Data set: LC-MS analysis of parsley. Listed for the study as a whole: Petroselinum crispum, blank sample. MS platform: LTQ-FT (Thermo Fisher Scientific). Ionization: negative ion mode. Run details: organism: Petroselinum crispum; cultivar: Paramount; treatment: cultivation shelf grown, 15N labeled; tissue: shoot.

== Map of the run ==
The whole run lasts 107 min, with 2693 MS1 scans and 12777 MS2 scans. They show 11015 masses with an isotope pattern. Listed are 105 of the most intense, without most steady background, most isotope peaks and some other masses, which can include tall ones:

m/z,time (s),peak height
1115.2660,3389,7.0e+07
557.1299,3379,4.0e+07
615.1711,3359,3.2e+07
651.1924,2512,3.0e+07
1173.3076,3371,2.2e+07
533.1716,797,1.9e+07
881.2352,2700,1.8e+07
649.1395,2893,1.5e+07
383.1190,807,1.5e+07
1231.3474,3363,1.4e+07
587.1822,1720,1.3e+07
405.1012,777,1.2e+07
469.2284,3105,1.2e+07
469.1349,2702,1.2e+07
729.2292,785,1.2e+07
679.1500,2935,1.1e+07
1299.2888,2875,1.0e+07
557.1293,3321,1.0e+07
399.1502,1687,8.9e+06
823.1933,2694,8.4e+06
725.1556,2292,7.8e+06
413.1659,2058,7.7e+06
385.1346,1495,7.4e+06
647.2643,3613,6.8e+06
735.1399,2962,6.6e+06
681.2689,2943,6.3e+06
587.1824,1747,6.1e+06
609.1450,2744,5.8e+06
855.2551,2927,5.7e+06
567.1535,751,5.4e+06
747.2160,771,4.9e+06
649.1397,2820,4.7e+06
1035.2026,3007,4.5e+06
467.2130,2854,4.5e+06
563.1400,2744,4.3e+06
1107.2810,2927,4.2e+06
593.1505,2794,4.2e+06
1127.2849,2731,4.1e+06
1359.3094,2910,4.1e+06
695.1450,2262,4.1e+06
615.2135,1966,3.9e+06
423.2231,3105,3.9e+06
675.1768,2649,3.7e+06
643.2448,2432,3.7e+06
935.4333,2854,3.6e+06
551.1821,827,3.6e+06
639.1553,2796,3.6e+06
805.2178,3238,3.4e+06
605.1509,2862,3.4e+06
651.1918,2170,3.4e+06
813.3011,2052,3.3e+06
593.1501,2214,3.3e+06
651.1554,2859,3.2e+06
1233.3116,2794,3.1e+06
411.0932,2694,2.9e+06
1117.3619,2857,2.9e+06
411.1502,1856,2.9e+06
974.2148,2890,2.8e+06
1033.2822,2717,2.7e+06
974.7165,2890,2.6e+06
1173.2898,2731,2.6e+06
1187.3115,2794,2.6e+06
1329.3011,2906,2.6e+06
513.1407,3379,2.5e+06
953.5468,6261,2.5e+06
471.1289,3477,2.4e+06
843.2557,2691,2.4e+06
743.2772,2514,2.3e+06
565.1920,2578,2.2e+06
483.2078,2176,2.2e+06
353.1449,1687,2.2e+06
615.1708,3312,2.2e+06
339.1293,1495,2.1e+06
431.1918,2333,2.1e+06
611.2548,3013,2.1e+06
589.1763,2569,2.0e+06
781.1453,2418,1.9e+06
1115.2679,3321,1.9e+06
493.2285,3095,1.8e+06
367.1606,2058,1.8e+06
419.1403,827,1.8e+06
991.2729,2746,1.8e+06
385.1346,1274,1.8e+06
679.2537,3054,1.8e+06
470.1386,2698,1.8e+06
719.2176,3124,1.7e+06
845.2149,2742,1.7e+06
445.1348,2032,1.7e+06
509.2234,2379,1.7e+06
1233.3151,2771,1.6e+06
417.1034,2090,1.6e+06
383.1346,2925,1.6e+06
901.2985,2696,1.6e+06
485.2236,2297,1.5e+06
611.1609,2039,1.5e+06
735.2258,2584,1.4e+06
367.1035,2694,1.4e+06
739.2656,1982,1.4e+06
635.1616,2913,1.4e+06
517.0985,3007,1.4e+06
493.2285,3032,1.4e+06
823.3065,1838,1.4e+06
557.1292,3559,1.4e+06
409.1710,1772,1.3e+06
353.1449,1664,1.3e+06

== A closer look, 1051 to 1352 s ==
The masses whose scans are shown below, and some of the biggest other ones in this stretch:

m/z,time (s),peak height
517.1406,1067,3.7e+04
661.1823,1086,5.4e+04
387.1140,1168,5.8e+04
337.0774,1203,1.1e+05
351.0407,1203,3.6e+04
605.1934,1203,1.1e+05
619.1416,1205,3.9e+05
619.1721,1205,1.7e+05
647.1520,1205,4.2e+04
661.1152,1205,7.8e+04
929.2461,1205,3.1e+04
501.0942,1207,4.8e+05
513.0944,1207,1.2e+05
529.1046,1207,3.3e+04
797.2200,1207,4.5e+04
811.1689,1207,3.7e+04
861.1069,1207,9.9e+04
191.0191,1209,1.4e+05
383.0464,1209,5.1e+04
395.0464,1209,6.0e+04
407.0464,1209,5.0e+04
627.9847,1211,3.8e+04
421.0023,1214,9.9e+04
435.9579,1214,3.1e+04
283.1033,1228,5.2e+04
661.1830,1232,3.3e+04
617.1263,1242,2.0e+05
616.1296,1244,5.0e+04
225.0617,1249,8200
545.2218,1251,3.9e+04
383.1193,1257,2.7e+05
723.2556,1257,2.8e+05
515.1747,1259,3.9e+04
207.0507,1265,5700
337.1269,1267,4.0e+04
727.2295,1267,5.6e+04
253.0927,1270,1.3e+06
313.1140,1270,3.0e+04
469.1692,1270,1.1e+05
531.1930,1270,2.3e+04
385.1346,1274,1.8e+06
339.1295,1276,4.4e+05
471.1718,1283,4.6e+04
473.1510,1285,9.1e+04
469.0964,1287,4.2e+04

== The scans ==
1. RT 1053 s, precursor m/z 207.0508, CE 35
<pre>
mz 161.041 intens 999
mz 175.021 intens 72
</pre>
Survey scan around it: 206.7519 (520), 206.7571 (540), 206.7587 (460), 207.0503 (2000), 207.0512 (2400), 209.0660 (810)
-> The ion is C7H11O7-. A better scan would help confirm this. Much of the strong signal is not assigned to this ion. The spectrum may be mixed.

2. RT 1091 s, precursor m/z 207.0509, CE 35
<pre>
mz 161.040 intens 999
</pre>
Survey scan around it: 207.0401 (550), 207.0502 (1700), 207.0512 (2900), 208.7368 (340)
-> Tentative composition C7H11O7-. Another ion of the same compound would help confirm this. Much of the strong signal is not assigned to this ion.

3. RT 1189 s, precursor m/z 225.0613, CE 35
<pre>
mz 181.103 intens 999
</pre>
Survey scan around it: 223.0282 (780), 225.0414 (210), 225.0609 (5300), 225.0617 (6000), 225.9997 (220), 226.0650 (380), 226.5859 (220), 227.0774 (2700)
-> The ion is C7H13O8-. A better scan would help confirm this. Much of the strong signal is not assigned to this ion. The spectrum may be mixed.

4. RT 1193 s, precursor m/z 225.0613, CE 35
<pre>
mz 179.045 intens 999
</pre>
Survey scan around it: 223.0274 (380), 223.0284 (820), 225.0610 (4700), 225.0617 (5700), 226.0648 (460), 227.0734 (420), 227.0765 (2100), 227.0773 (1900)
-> The ion is C7H13O8-. A better scan would help confirm this. Much of the strong signal is not assigned to this ion.

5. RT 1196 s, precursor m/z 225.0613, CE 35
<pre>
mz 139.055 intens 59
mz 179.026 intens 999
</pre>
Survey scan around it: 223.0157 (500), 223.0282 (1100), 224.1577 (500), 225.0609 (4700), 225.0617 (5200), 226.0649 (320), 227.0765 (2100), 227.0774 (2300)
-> The ion is C7H13O8-. A better scan would help confirm this. Much of the strong signal is not assigned to this ion. The spectrum may be mixed.

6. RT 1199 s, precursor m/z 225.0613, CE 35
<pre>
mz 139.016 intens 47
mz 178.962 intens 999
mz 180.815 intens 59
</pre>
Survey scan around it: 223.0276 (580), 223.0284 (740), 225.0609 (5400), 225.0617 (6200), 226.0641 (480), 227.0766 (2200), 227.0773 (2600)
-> Tentative composition C7H13O8-. Much of the strong signal is not assigned to this ion.

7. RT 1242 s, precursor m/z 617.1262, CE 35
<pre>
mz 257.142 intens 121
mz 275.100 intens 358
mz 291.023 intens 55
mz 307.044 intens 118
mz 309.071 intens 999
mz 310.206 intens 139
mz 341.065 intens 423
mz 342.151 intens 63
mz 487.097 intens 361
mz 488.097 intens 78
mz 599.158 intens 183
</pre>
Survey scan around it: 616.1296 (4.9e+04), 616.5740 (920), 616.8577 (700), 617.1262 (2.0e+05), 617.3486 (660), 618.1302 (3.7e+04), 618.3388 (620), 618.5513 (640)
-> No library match. Candidate ion formulas, none certain: C19H31N4O15P2-, score 0.82. If right, neutral C19H32N4O15P2, [M-H]-.

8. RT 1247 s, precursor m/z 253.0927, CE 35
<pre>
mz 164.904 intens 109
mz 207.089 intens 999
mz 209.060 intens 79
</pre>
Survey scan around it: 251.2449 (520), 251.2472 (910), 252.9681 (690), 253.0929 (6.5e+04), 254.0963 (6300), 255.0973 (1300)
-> Tentative composition C9H17O8-. A better scan would help confirm this.

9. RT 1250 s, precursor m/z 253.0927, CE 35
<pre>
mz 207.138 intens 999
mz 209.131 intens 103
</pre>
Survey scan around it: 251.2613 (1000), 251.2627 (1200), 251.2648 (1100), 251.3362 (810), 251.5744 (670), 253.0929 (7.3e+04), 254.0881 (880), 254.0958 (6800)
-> Tentative composition C9H17O8-. Much of the strong signal is not assigned to this ion.

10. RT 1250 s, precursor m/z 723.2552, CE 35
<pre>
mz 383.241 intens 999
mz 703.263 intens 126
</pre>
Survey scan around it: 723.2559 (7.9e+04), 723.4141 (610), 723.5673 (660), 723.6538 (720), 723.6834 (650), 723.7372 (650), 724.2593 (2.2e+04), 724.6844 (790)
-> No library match. Candidate ion formulas, none certain: C40H39N2O11-, score 0.28.

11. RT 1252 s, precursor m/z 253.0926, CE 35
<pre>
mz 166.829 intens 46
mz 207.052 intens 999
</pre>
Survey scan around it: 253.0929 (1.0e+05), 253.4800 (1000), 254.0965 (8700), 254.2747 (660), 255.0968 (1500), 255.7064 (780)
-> Tentative composition C9H17O8-.

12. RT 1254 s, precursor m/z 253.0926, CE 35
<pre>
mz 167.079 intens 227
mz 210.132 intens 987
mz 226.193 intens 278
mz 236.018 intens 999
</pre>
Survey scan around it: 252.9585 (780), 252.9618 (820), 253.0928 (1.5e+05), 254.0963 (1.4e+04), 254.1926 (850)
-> Tentative composition C9H17O8-. A better scan would help confirm this. Much of the strong signal is not assigned to this ion.

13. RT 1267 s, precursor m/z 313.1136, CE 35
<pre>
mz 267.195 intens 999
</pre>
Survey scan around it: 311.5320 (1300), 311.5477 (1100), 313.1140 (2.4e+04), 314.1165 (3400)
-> Tentative composition C11H21O10-. Another ion of the same compound would help confirm this. Much of the strong signal is not assigned to this ion.

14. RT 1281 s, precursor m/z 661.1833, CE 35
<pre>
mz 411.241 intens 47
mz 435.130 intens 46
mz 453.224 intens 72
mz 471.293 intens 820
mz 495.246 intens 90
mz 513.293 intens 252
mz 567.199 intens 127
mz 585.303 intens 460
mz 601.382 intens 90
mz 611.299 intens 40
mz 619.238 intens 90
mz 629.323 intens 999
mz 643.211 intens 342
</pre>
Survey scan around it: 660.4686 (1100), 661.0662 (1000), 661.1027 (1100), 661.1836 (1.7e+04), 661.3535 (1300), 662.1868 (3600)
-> Tentative composition C24H37O21-. Much of the strong signal is not assigned to this ion.

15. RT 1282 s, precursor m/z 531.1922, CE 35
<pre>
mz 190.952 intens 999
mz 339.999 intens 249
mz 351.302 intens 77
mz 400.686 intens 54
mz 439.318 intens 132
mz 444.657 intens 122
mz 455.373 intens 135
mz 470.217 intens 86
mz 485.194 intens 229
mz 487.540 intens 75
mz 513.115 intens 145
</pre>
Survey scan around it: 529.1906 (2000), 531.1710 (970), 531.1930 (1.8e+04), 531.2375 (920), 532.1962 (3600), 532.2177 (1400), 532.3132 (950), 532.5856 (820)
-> Tentative composition C20H35O16-. Another ion of the same compound would help confirm this. Much of the strong signal is not assigned to this ion.

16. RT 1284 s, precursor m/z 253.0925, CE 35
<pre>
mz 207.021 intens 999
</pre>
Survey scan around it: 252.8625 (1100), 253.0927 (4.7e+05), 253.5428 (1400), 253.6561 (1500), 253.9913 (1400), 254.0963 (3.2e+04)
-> Tentative composition C9H17O8-. A better scan would help confirm this. Much of the strong signal is not assigned to this ion.

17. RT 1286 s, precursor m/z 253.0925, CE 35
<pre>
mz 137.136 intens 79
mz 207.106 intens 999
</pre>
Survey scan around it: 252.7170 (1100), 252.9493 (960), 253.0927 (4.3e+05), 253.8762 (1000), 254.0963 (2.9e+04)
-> Tentative composition C9H17O8-. A better scan would help confirm this. Much of the strong signal is not assigned to this ion.

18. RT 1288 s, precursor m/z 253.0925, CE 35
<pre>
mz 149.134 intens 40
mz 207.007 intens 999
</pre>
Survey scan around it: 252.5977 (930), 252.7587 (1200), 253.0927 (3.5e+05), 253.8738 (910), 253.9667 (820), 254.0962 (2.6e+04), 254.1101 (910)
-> Tentative composition C9H17O8-. A better scan would help confirm this. Much of the strong signal is not assigned to this ion.

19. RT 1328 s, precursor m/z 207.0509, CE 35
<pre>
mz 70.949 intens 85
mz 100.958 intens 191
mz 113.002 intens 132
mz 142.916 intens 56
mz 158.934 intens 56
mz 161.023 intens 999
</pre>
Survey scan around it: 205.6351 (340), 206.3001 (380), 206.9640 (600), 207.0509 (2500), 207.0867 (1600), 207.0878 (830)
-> Tentative composition C7H11O7-. Much of the strong signal is not assigned to this ion. The spectrum may be mixed.

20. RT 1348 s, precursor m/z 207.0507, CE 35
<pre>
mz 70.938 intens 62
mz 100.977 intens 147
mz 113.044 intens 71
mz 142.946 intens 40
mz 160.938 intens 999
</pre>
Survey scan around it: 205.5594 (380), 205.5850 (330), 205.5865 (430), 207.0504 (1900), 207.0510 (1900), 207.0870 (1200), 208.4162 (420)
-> Tentative composition C7H11O7-. A better scan would help confirm this. Much of the strong signal is not assigned to this ion. The spectrum may be mixed.

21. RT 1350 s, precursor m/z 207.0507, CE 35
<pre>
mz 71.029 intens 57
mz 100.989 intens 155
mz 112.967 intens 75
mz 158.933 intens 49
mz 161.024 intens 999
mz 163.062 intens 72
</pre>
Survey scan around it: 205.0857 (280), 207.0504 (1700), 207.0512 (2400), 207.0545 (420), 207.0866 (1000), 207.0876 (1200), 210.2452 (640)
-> Tentative composition C7H11O7-. Much of the strong signal is not assigned to this ion. The spectrum may be mixed.

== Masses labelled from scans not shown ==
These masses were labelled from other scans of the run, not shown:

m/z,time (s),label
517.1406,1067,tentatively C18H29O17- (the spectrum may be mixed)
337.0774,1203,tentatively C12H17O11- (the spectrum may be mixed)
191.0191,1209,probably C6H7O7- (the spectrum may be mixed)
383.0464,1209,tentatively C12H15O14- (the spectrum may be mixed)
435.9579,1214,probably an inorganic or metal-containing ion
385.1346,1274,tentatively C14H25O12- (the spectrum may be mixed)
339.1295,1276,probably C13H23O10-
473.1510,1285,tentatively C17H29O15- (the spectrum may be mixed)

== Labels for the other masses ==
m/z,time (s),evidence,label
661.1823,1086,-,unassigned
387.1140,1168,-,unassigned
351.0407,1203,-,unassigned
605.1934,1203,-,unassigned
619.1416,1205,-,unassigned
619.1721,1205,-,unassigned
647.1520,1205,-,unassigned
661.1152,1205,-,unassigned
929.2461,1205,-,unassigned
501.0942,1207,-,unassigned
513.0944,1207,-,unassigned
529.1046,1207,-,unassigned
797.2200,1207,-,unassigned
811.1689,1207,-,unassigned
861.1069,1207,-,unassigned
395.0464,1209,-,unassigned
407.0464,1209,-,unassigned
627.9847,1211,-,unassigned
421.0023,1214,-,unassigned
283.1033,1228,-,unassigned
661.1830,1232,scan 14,tentatively C24H37O21- (the spectrum may be mixed)
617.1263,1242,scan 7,unassigned
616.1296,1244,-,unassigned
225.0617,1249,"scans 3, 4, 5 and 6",probably C7H13O8- (the spectrum may be mixed)
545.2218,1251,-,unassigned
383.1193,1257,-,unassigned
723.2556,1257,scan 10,unassigned
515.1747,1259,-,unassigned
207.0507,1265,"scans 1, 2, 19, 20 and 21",probably C7H11O7- (the spectrum may be mixed)
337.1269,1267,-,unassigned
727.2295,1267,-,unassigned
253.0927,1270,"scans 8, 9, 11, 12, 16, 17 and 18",tentatively C9H17O8-
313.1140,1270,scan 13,tentatively C11H21O10- (the spectrum may be mixed)
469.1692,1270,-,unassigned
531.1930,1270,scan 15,tentatively C20H35O16- (the spectrum may be mixed)
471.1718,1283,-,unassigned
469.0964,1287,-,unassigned